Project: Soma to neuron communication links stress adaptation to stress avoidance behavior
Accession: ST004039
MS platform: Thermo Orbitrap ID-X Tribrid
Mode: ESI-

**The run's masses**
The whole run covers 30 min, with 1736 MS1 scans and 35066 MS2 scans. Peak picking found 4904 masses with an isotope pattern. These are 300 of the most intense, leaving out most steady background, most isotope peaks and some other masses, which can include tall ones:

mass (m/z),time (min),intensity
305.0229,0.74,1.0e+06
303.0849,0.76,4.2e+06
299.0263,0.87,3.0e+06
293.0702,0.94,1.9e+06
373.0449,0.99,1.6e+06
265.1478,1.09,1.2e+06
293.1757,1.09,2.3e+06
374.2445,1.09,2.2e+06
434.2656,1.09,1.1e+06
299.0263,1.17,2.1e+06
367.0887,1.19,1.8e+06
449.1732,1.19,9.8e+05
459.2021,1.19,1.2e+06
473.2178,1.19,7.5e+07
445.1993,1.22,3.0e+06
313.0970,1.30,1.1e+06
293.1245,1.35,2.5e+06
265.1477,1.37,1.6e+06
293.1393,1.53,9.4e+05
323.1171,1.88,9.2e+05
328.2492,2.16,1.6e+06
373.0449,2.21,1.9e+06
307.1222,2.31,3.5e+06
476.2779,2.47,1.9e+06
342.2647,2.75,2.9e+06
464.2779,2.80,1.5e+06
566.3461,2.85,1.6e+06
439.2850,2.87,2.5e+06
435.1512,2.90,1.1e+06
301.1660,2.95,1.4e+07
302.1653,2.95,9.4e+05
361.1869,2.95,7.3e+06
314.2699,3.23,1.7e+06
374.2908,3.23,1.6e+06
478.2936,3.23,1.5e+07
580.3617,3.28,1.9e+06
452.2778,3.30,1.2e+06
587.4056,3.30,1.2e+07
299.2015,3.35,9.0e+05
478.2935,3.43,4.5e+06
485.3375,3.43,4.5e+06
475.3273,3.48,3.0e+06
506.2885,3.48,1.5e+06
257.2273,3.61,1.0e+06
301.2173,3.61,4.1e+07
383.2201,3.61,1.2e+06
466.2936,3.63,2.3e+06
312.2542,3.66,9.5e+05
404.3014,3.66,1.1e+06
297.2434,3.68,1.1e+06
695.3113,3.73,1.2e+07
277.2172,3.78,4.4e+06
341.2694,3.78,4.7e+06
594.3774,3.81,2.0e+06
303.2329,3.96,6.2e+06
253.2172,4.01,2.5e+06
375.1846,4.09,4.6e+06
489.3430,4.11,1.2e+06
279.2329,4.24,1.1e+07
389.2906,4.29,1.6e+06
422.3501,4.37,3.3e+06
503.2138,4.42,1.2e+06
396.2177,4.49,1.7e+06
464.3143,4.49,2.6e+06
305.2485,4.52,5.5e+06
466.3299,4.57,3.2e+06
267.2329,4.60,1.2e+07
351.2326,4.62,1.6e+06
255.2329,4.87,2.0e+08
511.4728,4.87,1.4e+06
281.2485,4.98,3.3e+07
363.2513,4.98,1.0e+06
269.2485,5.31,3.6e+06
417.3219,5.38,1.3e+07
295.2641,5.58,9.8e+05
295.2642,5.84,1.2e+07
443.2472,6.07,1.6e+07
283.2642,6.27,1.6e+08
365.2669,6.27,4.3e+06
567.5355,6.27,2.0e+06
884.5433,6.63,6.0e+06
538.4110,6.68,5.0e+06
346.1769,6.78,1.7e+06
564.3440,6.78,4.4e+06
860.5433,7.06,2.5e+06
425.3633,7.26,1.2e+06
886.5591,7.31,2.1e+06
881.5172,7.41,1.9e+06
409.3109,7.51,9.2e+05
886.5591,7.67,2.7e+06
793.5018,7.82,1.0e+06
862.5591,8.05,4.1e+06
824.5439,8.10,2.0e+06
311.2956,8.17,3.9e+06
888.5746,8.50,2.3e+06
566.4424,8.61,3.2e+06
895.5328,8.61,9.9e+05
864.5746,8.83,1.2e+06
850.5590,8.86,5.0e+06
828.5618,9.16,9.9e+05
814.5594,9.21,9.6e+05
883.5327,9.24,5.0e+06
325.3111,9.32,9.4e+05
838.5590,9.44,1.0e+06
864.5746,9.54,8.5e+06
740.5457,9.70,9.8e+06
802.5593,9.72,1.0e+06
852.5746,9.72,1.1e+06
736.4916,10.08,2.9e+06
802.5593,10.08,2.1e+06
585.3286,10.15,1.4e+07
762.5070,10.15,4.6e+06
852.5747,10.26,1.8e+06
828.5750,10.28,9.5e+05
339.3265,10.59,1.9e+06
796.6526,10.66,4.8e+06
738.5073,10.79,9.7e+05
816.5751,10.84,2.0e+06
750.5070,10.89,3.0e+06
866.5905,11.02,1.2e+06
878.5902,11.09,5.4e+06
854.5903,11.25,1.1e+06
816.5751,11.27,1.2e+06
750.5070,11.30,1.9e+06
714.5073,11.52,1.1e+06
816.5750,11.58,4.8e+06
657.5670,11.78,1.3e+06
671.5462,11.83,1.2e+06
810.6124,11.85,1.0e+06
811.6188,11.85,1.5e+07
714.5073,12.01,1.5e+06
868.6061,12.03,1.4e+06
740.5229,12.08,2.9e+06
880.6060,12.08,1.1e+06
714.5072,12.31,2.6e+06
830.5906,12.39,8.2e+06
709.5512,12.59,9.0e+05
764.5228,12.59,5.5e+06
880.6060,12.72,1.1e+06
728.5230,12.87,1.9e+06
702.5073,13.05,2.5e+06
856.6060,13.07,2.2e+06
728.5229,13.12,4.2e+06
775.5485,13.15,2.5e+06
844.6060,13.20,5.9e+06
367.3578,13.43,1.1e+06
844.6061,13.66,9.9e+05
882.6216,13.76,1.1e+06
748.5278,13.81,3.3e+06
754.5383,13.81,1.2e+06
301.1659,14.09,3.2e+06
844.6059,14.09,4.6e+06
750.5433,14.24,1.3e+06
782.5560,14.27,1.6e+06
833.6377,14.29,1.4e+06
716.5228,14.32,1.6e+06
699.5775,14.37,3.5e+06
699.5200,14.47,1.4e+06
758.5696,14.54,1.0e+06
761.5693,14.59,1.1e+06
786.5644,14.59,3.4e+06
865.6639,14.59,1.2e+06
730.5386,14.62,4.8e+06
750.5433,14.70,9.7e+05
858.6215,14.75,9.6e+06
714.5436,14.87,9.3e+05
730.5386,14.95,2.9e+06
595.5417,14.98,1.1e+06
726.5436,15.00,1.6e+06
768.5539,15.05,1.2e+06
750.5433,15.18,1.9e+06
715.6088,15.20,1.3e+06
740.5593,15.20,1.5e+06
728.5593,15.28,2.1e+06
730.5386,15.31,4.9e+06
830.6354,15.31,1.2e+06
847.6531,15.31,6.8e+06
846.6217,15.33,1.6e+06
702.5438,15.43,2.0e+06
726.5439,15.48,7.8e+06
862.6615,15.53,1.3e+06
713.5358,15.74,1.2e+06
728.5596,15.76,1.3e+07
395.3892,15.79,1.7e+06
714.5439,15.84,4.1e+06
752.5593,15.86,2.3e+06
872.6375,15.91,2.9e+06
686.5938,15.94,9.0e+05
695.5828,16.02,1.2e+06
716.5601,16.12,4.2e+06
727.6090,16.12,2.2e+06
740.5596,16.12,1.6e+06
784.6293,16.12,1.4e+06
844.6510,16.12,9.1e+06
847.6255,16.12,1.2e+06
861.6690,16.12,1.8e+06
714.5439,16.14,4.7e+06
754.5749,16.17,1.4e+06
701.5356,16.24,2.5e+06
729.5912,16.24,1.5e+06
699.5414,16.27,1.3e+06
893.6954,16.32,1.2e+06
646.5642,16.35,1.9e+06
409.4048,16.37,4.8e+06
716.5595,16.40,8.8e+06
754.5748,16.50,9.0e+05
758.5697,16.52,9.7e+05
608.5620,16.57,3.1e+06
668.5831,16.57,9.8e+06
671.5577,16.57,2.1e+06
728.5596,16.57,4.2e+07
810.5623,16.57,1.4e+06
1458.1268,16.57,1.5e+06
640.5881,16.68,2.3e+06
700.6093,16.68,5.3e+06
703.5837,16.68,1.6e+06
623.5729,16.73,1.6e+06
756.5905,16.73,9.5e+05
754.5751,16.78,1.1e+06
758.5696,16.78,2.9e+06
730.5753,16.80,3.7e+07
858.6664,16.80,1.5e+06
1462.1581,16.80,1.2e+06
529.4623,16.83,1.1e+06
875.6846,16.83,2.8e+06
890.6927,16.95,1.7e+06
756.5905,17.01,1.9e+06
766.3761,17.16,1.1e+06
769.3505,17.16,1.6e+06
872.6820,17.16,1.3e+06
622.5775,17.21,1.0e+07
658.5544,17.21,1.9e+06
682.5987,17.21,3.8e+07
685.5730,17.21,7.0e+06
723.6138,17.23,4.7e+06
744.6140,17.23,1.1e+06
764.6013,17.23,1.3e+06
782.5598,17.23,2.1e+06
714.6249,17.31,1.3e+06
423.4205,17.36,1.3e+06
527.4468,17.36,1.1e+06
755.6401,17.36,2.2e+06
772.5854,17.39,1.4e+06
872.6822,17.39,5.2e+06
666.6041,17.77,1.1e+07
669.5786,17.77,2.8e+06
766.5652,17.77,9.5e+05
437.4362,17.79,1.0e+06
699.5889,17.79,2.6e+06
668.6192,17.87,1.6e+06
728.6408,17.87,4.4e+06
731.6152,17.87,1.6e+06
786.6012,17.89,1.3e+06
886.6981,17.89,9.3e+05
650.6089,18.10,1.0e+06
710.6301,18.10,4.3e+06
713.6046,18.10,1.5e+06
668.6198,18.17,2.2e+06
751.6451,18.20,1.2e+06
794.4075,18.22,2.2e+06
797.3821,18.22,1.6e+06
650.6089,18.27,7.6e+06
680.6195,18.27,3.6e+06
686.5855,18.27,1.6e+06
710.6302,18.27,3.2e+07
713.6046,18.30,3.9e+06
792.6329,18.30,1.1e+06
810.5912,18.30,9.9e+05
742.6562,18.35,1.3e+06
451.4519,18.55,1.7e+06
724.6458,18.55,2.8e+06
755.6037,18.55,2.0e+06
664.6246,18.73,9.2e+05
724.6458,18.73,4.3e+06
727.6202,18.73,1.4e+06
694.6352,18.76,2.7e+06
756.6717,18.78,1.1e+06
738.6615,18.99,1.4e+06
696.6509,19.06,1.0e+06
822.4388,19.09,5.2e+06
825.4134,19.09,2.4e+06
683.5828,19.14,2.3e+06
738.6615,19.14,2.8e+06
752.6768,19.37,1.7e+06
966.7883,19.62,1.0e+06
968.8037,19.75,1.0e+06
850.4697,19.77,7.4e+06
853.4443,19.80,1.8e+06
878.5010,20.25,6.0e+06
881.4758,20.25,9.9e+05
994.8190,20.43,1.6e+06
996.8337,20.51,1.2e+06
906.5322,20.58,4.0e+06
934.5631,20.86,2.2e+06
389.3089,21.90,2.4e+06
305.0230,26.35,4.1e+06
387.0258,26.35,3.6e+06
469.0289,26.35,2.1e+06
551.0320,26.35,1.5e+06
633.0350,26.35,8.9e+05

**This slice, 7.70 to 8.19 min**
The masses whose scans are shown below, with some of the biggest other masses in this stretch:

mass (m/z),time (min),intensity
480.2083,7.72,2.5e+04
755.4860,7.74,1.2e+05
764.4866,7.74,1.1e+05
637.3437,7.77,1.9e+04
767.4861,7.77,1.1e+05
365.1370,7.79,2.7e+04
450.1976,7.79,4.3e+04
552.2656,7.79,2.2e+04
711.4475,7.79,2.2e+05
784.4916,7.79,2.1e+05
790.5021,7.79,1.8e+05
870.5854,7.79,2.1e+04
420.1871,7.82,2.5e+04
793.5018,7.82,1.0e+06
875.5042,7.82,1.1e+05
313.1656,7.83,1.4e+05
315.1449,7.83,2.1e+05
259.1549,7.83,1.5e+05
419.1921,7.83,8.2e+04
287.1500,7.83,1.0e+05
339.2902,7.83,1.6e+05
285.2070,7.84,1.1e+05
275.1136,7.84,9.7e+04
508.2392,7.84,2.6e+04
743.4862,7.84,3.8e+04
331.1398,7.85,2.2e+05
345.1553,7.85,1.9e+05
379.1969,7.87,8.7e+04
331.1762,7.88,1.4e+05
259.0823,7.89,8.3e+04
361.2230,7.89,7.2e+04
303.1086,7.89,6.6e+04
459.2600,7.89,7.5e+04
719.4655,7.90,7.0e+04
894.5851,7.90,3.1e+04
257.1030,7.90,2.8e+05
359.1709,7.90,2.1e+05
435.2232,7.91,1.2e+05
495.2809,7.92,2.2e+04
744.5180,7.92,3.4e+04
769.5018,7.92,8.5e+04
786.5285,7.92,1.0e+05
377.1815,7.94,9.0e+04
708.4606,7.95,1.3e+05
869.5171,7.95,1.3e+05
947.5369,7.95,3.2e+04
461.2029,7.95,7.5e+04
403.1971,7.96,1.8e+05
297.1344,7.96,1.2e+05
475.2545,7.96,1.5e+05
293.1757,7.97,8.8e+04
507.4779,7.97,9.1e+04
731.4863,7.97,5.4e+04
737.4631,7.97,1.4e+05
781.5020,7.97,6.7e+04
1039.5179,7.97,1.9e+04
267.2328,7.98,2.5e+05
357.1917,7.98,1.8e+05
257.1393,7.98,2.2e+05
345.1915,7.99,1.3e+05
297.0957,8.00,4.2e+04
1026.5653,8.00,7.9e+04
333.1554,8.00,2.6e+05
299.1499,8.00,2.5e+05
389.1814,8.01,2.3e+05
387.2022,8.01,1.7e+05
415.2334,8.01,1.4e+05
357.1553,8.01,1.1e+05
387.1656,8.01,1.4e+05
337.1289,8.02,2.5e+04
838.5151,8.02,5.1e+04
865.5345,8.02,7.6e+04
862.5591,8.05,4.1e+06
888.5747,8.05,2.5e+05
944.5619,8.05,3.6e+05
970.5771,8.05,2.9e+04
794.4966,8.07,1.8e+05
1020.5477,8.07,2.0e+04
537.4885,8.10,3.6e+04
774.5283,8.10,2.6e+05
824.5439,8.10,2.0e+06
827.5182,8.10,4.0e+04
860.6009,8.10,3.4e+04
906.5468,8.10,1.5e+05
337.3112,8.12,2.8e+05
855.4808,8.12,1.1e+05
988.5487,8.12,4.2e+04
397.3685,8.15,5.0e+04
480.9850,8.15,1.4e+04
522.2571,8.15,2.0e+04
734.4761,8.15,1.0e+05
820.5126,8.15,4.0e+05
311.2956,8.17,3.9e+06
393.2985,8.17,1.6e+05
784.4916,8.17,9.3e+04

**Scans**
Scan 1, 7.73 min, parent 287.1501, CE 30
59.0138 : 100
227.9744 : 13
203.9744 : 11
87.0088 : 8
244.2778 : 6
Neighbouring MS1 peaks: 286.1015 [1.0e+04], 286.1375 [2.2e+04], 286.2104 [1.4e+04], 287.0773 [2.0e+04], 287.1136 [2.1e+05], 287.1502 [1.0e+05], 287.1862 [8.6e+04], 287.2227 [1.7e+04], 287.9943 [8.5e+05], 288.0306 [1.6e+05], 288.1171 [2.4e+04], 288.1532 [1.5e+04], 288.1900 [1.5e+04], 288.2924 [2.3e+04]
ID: Best ion formula, uncertain: C14H23O6-. The spectrum may be mixed.
Peak assignments:
- 87.0088 C3H3O3-
- 59.0138 C2H3O2-

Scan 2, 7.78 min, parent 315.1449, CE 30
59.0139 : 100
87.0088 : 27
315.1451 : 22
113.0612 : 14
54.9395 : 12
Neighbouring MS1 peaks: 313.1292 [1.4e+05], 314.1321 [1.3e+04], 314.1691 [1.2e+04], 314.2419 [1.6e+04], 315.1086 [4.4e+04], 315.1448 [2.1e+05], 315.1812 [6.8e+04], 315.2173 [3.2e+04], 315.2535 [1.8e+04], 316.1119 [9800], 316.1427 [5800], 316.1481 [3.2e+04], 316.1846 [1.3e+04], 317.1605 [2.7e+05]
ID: Best ion formula, uncertain: C15H23O7-.
Peak assignments:
- 315.1451 C15H23O7- precursor
- 113.0612 C6H9O2-
- 87.0088 C3H3O3-
- 59.0139 C2H3O2-

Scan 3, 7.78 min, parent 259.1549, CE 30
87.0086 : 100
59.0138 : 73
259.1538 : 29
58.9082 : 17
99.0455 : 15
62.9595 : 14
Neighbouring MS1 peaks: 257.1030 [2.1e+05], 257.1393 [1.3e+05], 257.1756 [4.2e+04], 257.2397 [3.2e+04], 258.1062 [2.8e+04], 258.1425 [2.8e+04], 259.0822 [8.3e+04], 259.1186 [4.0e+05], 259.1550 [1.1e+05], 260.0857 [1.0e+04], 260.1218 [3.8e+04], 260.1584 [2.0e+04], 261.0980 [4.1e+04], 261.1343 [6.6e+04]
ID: The ion is C13H23O5-.
Peak assignments:
- 259.1538 C13H23O5- precursor
- 99.0455 C5H7O2-
- 87.0086 C3H3O3-
- 59.0138 C2H3O2-

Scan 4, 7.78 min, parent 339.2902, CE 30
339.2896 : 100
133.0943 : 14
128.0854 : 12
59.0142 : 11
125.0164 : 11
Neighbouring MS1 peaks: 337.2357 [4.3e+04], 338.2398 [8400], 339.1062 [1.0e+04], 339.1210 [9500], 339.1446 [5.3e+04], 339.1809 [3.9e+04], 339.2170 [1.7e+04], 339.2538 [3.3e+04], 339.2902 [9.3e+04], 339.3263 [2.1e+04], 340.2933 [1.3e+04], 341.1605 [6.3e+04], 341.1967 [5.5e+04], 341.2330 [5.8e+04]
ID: Best ion formula, uncertain: C21H39O3-. The spectrum may be mixed.

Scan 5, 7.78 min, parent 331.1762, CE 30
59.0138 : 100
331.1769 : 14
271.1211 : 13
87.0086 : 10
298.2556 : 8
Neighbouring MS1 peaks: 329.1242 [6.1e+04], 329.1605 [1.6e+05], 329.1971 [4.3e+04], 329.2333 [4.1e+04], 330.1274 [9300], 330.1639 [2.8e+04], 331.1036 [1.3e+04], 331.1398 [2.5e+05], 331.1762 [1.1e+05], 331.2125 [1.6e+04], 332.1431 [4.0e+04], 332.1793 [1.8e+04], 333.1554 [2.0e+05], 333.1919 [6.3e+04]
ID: The ion is C16H27O7-.
Peak assignments:
- 331.1769 C16H27O7- precursor
- 87.0086 C3H3O3-
- 59.0138 C2H3O2-

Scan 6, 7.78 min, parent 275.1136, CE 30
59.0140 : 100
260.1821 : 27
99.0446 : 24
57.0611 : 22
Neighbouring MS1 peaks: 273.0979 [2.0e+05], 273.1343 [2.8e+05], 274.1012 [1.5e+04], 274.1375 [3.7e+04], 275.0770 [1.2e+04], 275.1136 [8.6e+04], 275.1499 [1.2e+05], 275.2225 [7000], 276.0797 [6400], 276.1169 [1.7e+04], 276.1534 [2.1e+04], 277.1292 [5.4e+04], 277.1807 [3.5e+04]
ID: C12H19O7-; most likely C12H20O7 as [M-H]-. No structure assigned. The spectrum may be mixed.
Peak assignments:
- 99.0446 C5H7O2-
- 59.0140 C2H3O2-

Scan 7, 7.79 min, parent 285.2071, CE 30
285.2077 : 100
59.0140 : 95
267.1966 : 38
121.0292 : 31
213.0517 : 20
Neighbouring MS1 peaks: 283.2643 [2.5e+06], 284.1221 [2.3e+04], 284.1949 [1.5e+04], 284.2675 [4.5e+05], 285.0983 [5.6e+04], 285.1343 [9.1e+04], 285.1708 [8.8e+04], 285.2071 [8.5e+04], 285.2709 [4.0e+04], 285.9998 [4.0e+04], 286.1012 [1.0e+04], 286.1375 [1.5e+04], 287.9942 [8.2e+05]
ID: The ion is C16H29O4-.
Peak assignments:
- 285.2077 C16H29O4- precursor
- 267.1966 C16H27O3- loss of H2O
- 121.0292 C7H5O2-
- 59.0140 C2H3O2-

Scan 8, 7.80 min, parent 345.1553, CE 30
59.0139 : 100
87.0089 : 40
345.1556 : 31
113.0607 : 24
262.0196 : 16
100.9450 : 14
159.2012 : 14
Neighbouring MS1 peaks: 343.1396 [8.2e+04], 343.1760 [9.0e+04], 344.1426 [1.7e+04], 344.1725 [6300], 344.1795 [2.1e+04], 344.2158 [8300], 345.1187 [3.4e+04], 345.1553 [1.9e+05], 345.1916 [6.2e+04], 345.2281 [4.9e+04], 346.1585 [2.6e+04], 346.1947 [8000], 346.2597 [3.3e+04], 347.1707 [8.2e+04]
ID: The ion is C16H25O8-.
Peak assignments:
- 345.1556 C16H25O8- precursor
- 113.0607 C6H9O2-
- 87.0089 C3H3O3-
- 59.0139 C2H3O2-

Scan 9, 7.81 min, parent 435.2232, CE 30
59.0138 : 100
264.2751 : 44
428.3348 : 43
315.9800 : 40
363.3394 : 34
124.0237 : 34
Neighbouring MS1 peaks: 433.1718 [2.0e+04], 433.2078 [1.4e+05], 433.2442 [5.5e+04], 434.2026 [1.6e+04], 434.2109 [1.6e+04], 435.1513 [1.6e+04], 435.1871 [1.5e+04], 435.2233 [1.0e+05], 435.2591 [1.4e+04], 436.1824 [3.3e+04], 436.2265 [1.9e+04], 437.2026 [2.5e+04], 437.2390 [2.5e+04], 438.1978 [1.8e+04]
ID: Best ion formula, uncertain: C20H35O10-. A better scan would help confirm this. Much of the strong signal is not assigned to this ion.

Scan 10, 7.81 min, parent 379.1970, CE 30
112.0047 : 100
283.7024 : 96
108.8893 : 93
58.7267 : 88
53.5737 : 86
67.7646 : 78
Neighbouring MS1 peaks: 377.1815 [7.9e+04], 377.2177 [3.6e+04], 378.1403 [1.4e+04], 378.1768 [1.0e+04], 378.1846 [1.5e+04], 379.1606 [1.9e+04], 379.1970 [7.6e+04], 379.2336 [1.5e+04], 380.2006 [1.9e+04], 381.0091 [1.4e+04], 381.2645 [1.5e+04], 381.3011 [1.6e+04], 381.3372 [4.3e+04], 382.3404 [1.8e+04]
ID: Best ion formula, uncertain: C17H31O9-. A better scan would help confirm this. Much of the strong signal is not assigned to this ion.

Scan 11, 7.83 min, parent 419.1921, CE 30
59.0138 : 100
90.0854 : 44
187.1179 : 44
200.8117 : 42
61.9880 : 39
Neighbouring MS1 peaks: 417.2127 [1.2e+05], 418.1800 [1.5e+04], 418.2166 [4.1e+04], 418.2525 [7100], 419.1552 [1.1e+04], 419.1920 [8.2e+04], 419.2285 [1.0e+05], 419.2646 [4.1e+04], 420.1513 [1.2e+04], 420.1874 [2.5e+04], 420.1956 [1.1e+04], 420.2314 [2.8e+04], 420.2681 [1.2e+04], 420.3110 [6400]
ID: The ion is C19H31O10-. A better scan would help confirm this. Much of the strong signal is not assigned to this ion. The spectrum may be mixed.

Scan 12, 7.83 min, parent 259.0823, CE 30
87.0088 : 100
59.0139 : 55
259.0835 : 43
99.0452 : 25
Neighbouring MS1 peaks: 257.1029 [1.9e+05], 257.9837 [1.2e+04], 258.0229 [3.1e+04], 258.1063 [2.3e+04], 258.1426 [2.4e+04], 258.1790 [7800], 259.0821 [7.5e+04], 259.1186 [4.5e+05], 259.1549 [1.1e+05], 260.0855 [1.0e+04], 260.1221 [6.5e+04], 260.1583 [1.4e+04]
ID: The ion is C11H15O7-.
Peak assignments:
- 259.0835 C11H15O7- precursor
- 99.0452 C5H7O2-
- 87.0088 C3H3O3-
- 59.0139 C2H3O2-

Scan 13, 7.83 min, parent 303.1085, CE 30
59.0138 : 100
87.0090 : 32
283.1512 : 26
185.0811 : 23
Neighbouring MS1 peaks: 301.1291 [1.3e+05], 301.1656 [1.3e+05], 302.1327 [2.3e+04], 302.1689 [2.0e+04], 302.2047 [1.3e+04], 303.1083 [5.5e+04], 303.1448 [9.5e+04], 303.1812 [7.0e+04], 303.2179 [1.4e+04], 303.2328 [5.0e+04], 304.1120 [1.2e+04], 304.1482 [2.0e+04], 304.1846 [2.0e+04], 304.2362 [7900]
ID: Best ion formula, uncertain: C13H19O8-. The spectrum may be mixed.
Peak assignments:
- 185.0811 C9H13O4-
- 87.0090 C3H3O3-
- 59.0138 C2H3O2-

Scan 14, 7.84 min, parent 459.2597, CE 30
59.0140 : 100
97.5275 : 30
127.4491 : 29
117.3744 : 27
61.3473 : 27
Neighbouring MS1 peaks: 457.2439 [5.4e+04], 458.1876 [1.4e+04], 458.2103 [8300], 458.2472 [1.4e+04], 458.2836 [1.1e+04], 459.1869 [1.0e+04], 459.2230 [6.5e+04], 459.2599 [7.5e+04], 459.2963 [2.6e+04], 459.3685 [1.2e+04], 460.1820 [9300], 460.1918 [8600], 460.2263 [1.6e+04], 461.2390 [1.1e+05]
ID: Best ion formula, uncertain: C23H39O9-. A better scan would help confirm this. The spectrum may be mixed.

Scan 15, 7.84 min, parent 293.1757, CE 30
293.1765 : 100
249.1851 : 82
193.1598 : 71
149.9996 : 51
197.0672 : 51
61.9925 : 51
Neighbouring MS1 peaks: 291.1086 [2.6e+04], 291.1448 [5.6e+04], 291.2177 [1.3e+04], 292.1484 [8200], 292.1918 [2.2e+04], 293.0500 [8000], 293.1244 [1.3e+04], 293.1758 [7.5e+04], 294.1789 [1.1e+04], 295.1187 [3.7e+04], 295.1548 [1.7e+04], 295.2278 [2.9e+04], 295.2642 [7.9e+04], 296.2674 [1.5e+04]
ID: The ion is C17H25O4-.
Peak assignments:
- 293.1765 C17H25O4- precursor
- 249.1851 C16H25O2- loss of CO2
- 193.1598 C13H21O-

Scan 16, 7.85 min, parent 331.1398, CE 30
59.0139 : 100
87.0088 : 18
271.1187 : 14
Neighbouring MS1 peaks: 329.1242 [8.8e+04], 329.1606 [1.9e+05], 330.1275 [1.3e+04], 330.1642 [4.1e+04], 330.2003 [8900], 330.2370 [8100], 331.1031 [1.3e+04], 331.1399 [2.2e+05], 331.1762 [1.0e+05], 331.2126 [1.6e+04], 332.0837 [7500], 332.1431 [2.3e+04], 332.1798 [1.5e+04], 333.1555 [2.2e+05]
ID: The ion is C15H23O8-.
Peak assignments:
- 271.1187 C13H19O6- loss of C2H4O2
- 87.0088 C3H3O3-
- 59.0139 C2H3O2-

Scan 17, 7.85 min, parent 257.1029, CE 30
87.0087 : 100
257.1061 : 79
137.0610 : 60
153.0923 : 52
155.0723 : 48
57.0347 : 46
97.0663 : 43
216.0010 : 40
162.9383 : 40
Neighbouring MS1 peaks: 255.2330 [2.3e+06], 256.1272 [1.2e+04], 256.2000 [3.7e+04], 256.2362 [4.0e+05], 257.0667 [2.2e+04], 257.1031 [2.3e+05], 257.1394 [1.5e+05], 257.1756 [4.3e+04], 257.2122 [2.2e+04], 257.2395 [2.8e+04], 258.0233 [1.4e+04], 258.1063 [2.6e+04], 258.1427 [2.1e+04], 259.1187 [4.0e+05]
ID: The ion is C12H17O6-.
Peak assignments:
- 257.1061 C12H17O6- precursor
- 155.0723 C8H11O3-
- 153.0923 C9H13O2-
- 137.0610 C8H9O2-
- 97.0663 C6H9O-
- 87.0087 C3H3O3-
- 57.0347 C3H5O-

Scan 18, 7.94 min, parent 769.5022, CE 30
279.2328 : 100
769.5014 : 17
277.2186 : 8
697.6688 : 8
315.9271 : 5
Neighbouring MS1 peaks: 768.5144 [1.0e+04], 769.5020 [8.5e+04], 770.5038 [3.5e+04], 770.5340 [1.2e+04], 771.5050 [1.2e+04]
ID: C42H74O10P-; most likely C42H75O10P as [M-H]-. No structure assigned. Likely class: Glycerophospholipids.
Peak assignments:
- 769.5014 C42H74O10P- precursor
- 279.2328 C18H31O2-

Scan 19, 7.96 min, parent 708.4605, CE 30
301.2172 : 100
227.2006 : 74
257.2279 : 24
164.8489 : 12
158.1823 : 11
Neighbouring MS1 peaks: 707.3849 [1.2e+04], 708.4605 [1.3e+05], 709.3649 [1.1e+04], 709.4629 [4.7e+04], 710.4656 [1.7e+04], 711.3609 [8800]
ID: C39H67NO8P-; most likely C39H68NO8P as [M-H]-. No structure assigned. Likely class: Glycerophospholipids.
Peak assignments:
- 301.2172 C20H29O2-
- 257.2279 C19H29-

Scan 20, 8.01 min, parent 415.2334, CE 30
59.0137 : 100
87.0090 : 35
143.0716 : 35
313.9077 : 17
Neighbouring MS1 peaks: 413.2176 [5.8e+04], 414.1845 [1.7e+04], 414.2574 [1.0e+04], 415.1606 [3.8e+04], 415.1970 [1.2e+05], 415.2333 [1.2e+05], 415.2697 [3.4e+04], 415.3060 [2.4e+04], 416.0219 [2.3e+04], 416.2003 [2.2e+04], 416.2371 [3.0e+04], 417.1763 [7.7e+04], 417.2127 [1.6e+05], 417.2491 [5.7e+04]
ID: The ion is C21H35O8-.
Peak assignments:
- 143.0716 C7H11O3-
- 87.0090 C3H3O3-
- 59.0137 C2H3O2-

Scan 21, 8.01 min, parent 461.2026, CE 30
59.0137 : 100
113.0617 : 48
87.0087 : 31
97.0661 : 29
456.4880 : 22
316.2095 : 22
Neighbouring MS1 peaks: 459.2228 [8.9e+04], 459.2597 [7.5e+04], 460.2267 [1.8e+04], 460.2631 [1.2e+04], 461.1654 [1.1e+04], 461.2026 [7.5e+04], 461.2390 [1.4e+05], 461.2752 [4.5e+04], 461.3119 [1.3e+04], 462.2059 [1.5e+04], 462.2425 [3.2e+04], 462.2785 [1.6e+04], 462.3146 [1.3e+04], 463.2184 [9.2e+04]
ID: The ion is C21H33O11-.
Peak assignments:
- 113.0617 C6H9O2-
- 97.0661 C6H9O-
- 87.0087 C3H3O3-
- 59.0137 C2H3O2-

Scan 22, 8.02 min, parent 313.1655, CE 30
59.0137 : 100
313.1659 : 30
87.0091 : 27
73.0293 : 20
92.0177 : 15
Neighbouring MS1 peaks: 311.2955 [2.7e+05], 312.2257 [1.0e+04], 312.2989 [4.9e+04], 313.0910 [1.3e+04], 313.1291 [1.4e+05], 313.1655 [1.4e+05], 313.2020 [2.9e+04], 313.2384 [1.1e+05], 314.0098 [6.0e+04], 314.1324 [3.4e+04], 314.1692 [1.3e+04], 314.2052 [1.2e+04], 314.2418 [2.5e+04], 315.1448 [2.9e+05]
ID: The ion is C16H25O6-.
Peak assignments:
- 313.1659 C16H25O6- precursor
- 87.0091 C3H3O3-
- 73.0293 C3H5O2-
- 59.0137 C2H3O2-

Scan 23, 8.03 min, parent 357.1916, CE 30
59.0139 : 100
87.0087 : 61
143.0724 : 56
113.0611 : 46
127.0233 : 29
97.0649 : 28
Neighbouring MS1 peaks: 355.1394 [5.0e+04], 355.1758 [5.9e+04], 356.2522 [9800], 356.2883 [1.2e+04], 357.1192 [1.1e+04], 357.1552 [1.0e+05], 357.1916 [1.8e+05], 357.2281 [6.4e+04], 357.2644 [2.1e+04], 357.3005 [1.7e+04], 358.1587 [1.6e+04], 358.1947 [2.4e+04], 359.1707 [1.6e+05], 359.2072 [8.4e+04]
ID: The ion is C18H29O7-.
Peak assignments:
- 113.0611 C6H9O2-
- 97.0649 C6H9O-
- 87.0087 C3H3O3-
- 59.0139 C2H3O2-

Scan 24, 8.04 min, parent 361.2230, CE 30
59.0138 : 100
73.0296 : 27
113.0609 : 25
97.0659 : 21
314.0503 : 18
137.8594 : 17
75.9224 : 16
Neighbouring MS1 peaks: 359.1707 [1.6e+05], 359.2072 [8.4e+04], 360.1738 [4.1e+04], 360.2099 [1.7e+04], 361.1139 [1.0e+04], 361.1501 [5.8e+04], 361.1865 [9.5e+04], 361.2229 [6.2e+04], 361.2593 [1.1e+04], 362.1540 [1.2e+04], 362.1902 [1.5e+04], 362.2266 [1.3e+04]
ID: The ion is C18H33O7-.
Peak assignments:
- 113.0609 C6H9O2-
- 97.0659 C6H9O-
- 73.0296 C3H5O2-
- 59.0138 C2H3O2-

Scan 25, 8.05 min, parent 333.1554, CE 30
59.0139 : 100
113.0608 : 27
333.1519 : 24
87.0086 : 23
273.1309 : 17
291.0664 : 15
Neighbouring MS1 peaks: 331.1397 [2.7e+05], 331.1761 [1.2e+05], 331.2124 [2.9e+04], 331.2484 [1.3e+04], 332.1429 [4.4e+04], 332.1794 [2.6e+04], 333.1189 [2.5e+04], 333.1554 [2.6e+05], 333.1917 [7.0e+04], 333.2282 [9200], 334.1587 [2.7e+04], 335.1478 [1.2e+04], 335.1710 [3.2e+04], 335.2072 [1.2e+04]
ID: The ion is C15H25O8-.
Peak assignments:
- 333.1519 C15H25O8- precursor
- 113.0608 C6H9O2-
- 87.0086 C3H3O3-
- 59.0139 C2H3O2-

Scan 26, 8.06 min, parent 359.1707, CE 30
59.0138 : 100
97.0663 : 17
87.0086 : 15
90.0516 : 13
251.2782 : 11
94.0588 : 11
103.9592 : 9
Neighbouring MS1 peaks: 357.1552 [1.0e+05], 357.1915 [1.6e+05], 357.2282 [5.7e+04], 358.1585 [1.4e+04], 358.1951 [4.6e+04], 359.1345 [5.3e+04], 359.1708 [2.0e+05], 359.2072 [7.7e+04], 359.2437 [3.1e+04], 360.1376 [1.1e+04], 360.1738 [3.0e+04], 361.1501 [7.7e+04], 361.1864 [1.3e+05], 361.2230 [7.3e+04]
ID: The ion is C17H27O8-.
Peak assignments:
- 97.0663 C6H9O-
- 87.0086 C3H3O3-
- 59.0138 C2H3O2-

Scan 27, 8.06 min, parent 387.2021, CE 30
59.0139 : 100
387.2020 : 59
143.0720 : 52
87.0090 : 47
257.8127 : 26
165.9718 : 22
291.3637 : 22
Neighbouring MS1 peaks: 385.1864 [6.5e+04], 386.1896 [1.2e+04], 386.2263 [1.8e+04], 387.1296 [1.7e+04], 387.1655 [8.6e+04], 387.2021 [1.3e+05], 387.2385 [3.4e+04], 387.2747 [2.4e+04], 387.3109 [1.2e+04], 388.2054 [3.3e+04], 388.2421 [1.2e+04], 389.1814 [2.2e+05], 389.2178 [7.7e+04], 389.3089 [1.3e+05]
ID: The ion is C19H31O8-.
Peak assignments:
- 387.2020 C19H31O8- precursor
- 143.0720 C7H11O3-
- 87.0090 C3H3O3-
- 59.0139 C2H3O2-

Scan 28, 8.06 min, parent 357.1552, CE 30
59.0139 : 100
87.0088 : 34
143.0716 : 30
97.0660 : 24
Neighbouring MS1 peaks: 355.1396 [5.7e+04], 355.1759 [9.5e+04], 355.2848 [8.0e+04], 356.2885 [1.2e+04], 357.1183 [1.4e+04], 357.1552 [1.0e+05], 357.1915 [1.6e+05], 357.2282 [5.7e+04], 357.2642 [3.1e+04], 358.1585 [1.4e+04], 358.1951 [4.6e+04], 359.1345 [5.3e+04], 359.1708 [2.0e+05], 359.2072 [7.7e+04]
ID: The ion is C17H25O8-.
Peak assignments:
- 143.0716 C7H11O3-
- 97.0660 C6H9O-
- 87.0088 C3H3O3-
- 59.0139 C2H3O2-

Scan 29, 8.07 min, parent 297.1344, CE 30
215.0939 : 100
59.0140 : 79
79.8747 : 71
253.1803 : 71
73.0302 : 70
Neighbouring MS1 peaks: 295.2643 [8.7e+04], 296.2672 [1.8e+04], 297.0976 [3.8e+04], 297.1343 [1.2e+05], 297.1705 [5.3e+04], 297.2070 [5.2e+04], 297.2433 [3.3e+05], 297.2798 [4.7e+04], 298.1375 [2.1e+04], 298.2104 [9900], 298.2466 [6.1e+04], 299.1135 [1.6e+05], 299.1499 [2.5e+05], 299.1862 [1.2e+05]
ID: The ion is C15H21O6-. A better scan would help confirm this. The spectrum may be mixed.

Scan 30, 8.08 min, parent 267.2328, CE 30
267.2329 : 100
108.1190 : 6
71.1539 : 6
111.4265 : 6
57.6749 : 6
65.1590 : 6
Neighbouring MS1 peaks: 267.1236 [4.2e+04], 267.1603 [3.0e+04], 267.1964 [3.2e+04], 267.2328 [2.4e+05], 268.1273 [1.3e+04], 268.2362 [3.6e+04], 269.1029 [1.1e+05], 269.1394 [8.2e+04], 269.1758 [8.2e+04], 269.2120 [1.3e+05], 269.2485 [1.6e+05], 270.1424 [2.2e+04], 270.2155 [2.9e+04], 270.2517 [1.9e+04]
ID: Best ion formula, uncertain: C17H31O2-. Another ion of the same compound would help confirm this.

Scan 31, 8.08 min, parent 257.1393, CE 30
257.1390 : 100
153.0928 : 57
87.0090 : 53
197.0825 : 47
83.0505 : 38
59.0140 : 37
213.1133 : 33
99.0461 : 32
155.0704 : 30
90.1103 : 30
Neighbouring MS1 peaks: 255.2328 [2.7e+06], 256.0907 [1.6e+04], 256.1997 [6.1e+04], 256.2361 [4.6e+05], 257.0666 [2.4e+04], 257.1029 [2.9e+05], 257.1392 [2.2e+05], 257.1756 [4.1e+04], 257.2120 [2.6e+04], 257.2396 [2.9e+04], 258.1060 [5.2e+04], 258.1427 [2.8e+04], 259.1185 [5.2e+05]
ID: Best ion formula, uncertain: C13H21O5-. The spectrum may be mixed.
Structure candidates for C13H22O5 [M-H]-, most likely first:
- 3,7-dihydroxy-4,8-dimethyl-5-oxoundec-10-enoic acid, C=CCC(C)C(O)CC(=O)C(C)C(O)CC(=O)O: 10%
- other: 90%
Peak assignments:
- 257.1390 C13H21O5- precursor
- 213.1133 C11H17O4- loss of C2H4O
- 197.0825 C10H13O4- loss of C3H8O
- 153.0928 C9H13O2-
- 99.0461 C5H7O2-
- 87.0090 C3H3O3-
- 83.0505 C5H7O-
- 59.0140 C2H3O2-

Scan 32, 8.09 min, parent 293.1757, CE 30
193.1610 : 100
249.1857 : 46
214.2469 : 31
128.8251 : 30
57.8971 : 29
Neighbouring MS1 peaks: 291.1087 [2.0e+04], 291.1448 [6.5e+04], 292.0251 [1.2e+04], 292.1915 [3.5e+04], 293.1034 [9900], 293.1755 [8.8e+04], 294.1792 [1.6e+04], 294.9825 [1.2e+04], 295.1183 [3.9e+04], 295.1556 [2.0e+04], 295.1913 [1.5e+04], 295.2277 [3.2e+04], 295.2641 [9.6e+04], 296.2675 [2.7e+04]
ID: The ion is C17H25O4-.

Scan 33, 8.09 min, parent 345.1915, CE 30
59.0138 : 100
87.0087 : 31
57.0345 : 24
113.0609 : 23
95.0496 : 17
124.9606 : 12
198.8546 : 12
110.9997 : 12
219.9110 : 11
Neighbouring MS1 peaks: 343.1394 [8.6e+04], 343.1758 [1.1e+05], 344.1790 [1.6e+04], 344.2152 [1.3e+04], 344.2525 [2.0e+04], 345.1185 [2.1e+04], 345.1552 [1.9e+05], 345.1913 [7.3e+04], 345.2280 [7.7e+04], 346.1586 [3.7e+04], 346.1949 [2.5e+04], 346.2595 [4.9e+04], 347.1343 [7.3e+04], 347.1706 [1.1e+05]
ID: The ion is C17H29O7-.
Peak assignments:
- 113.0609 C6H9O2-
- 95.0496 C6H7O-
- 87.0087 C3H3O3-
- 59.0138 C2H3O2-
- 57.0345 C3H5O-

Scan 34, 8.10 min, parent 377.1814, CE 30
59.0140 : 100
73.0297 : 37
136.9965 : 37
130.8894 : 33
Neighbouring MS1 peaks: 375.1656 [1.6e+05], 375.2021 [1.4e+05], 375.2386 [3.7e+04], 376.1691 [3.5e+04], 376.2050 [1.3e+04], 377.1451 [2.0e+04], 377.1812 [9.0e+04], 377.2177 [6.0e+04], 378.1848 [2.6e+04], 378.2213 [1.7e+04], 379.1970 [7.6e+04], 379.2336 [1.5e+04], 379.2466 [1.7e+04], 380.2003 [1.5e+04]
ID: Best ion formula, uncertain: C17H29O9-.
Peak assignments:
- 73.0297 C3H5O2-
- 59.0140 C2H3O2-

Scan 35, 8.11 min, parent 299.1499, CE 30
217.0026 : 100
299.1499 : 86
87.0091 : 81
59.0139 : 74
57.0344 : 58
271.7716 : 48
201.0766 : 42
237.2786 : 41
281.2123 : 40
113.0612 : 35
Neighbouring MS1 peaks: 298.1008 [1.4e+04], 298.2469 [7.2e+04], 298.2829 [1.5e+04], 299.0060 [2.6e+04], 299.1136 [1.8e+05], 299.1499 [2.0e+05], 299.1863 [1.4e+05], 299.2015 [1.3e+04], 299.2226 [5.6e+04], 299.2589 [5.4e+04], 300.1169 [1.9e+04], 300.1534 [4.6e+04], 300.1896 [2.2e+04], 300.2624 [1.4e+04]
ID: Best ion formula, uncertain: C15H23O6-. A better scan would help confirm this. The spectrum may be mixed.
Peak assignments:
- 299.1499 C15H23O6- precursor
- 201.0766 C9H13O5- loss of C6H10O
- 113.0612 C6H9O2-
- 87.0091 C3H3O3-
- 59.0139 C2H3O2-
- 57.0344 C3H5O-

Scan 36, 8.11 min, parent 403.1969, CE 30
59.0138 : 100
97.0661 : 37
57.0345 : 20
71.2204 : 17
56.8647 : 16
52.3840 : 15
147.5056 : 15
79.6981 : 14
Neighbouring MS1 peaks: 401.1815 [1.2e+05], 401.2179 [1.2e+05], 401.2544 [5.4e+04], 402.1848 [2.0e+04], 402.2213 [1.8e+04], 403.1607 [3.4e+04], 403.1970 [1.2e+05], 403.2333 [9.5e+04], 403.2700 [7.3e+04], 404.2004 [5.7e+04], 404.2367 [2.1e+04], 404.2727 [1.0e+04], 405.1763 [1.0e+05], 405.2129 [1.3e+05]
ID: The ion is C19H31O9-. The spectrum may be mixed.
Peak assignments:
- 97.0661 C6H9O-
- 59.0138 C2H3O2-
- 57.0345 C3H5O-

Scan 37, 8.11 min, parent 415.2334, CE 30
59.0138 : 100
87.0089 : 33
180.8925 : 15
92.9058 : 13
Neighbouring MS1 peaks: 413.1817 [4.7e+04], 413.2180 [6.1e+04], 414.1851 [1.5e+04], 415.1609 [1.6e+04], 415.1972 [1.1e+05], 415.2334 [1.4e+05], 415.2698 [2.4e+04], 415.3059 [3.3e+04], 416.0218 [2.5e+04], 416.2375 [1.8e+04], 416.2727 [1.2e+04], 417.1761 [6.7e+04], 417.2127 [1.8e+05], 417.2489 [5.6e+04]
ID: The ion is C21H35O8-.
Peak assignments:
- 87.0089 C3H3O3-
- 59.0138 C2H3O2-

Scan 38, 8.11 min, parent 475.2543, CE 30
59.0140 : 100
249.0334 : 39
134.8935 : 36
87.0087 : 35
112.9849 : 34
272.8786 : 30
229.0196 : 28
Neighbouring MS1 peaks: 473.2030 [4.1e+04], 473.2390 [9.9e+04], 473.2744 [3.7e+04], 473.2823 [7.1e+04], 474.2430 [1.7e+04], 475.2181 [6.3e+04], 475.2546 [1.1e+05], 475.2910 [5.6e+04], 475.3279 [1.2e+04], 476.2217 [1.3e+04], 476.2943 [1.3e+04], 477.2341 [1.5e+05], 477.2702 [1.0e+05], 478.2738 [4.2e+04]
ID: The ion is C23H39O10-. A better scan would help confirm this. The spectrum may be mixed.
Peak assignments:
- 87.0087 C3H3O3-
- 59.0140 C2H3O2-

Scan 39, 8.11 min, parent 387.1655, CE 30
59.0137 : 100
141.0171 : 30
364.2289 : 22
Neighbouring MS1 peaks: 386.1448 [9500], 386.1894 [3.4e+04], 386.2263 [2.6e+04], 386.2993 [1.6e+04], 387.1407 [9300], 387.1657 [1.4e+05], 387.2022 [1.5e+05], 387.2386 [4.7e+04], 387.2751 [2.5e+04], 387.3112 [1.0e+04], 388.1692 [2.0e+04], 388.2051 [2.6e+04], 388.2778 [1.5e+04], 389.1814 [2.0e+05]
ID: The ion is C18H27O9-.
Peak assignments:
- 59.0137 C2H3O2-

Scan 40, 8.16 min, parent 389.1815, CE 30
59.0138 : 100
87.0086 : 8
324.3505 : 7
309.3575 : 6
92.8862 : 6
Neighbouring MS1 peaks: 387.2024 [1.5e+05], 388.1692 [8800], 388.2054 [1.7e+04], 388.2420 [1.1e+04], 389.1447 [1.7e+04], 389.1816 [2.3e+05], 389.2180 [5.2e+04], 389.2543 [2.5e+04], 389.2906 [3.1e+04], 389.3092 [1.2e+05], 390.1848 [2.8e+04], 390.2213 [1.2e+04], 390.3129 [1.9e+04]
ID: The ion is C18H29O9-.
Peak assignments:
- 87.0086 C3H3O3-
- 59.0138 C2H3O2-

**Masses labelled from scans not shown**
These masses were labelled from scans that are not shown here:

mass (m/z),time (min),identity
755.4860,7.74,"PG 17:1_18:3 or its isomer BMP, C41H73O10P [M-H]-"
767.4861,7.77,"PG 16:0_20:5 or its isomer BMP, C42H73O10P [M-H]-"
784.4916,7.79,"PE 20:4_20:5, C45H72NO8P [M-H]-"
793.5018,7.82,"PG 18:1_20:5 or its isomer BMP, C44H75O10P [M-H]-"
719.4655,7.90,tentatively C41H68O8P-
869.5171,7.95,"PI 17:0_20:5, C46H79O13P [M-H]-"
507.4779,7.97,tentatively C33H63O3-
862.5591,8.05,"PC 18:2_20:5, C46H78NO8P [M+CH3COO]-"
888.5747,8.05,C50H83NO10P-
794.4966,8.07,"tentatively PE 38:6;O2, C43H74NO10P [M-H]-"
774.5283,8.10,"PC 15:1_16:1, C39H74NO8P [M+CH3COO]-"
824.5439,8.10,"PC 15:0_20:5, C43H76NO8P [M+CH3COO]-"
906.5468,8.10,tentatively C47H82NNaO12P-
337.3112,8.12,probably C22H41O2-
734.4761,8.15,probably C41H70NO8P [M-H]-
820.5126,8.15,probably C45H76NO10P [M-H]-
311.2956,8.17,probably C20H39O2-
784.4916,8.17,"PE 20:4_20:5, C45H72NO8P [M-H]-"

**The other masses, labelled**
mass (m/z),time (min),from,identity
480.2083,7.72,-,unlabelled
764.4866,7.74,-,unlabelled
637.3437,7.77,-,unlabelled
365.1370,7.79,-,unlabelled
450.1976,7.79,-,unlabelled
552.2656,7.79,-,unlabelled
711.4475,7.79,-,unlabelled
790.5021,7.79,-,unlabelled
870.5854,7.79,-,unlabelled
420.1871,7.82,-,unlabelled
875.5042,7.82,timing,probably [M-H+CH3COONa]- of the molecule that gives 793.5018 (PG 18:1_20:5 or its isomer BMP)
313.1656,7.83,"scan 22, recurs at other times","C16H25O6- (perhaps background, or a peak's tail)"
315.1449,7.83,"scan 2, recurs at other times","tentatively C15H23O7- (perhaps background, or a peak's tail)"
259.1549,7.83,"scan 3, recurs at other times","C13H23O5- (perhaps background, or a peak's tail)"
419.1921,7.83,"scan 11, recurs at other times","probably C19H31O10- (the spectrum may be mixed) (perhaps background, or a peak's tail)"
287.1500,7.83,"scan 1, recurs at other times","tentatively C14H23O6- (the spectrum may be mixed) (perhaps background, or a peak's tail)"
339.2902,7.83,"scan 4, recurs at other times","tentatively C21H39O3- (the spectrum may be mixed) (perhaps background, or a peak's tail)"
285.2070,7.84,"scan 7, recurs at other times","C16H29O4- (perhaps background, or a peak's tail)"
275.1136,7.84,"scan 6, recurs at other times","probably C12H20O7 [M-H]- (the spectrum may be mixed) (perhaps background, or a peak's tail)"
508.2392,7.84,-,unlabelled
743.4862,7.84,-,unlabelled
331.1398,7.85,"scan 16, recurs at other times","C15H23O8- (perhaps background, or a peak's tail)"
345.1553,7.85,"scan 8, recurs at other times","C16H25O8- (perhaps background, or a peak's tail)"
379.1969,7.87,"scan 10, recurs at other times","tentatively C17H31O9- (the spectrum may be mixed) (perhaps background, or a peak's tail)"
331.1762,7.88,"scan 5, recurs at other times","C16H27O7- (perhaps background, or a peak's tail)"
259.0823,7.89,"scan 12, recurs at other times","C11H15O7- (perhaps background, or a peak's tail)"
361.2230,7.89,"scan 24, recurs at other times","C18H33O7- (perhaps background, or a peak's tail)"
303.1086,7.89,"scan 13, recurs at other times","tentatively C13H19O8- (the spectrum may be mixed) (perhaps background, or a peak's tail)"
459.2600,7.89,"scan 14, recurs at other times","tentatively C23H39O9- (the spectrum may be mixed) (perhaps background, or a peak's tail)"
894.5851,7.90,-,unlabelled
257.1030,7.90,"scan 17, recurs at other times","C12H17O6- (perhaps background, or a peak's tail)"
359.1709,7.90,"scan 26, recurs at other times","C17H27O8- (perhaps background, or a peak's tail)"
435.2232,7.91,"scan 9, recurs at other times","tentatively C20H35O10- (the spectrum may be mixed) (perhaps background, or a peak's tail)"
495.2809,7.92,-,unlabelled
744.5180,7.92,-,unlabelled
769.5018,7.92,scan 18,probably C42H75O10P [M-H]-
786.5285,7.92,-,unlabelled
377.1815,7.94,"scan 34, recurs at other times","tentatively C17H29O9- (perhaps background, or a peak's tail)"
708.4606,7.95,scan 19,probably C39H68NO8P [M-H]-
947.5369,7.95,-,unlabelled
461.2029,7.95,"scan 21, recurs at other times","C21H33O11- (perhaps background, or a peak's tail)"
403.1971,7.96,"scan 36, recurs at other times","C19H31O9- (the spectrum may be mixed) (perhaps background, or a peak's tail)"
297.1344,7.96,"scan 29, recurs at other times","probably C15H21O6- (the spectrum may be mixed) (perhaps background, or a peak's tail)"
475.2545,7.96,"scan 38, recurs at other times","probably C23H39O10- (the spectrum may be mixed) (perhaps background, or a peak's tail)"
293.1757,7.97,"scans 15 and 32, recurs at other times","C17H25O4- (perhaps background, or a peak's tail)"
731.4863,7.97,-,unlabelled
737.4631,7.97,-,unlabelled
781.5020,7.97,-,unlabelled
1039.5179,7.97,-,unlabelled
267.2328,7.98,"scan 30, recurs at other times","tentatively C17H31O2- (perhaps background, or a peak's tail)"
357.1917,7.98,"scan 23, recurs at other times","C18H29O7- (perhaps background, or a peak's tail)"
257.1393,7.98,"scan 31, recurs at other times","tentatively C13H21O5- (the spectrum may be mixed) (perhaps background, or a peak's tail)"
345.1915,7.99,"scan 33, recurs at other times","C17H29O7- (perhaps background, or a peak's tail)"
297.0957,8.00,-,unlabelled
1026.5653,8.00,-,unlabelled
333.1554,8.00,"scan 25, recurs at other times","C15H25O8- (perhaps background, or a peak's tail)"
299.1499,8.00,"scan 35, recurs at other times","tentatively C15H23O6- (the spectrum may be mixed) (perhaps background, or a peak's tail)"
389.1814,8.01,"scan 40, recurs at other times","C18H29O9- (perhaps background, or a peak's tail)"
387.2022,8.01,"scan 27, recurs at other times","C19H31O8- (perhaps background, or a peak's tail)"
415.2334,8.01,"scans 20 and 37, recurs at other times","C21H35O8- (perhaps background, or a peak's tail)"
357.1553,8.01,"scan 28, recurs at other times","C17H25O8- (perhaps background, or a peak's tail)"
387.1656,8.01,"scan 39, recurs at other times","C18H27O9- (perhaps background, or a peak's tail)"
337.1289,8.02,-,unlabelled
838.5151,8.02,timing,probably [M+Cl]- of the molecule that gives 862.5591 (PC 18:2_20:5)
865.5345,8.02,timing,probably [M+NO3]- of the molecule that gives 862.5591 (PC 18:2_20:5)
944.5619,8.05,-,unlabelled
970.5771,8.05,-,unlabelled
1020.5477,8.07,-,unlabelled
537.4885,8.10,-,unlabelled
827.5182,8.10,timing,probably [M+NO3]- of the molecule that gives 824.5439 (PC 15:0_20:5)
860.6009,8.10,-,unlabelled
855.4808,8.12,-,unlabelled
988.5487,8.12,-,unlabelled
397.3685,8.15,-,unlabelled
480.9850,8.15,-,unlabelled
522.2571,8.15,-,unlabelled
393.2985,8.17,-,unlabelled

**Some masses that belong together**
- At 7.82 min, 2 masses probably come from one molecule, PG 18:1_20:5 or its isomer BMP (C44H75O10P): 793.5018 [M-H]- and 875.5042 [M-H+CH3COONa]-.
- At 8.05 min, 3 masses probably come from one molecule, PC 18:2_20:5 (C46H78NO8P): 862.5591 [M+CH3COO]-, 838.5151 [M+Cl]- and 865.5345 [M+NO3]-.
- At 8.10 min, 2 masses probably come from one molecule, PC 15:0_20:5 (C43H76NO8P): 824.5439 [M+CH3COO]- and 827.5182 [M+NO3]-.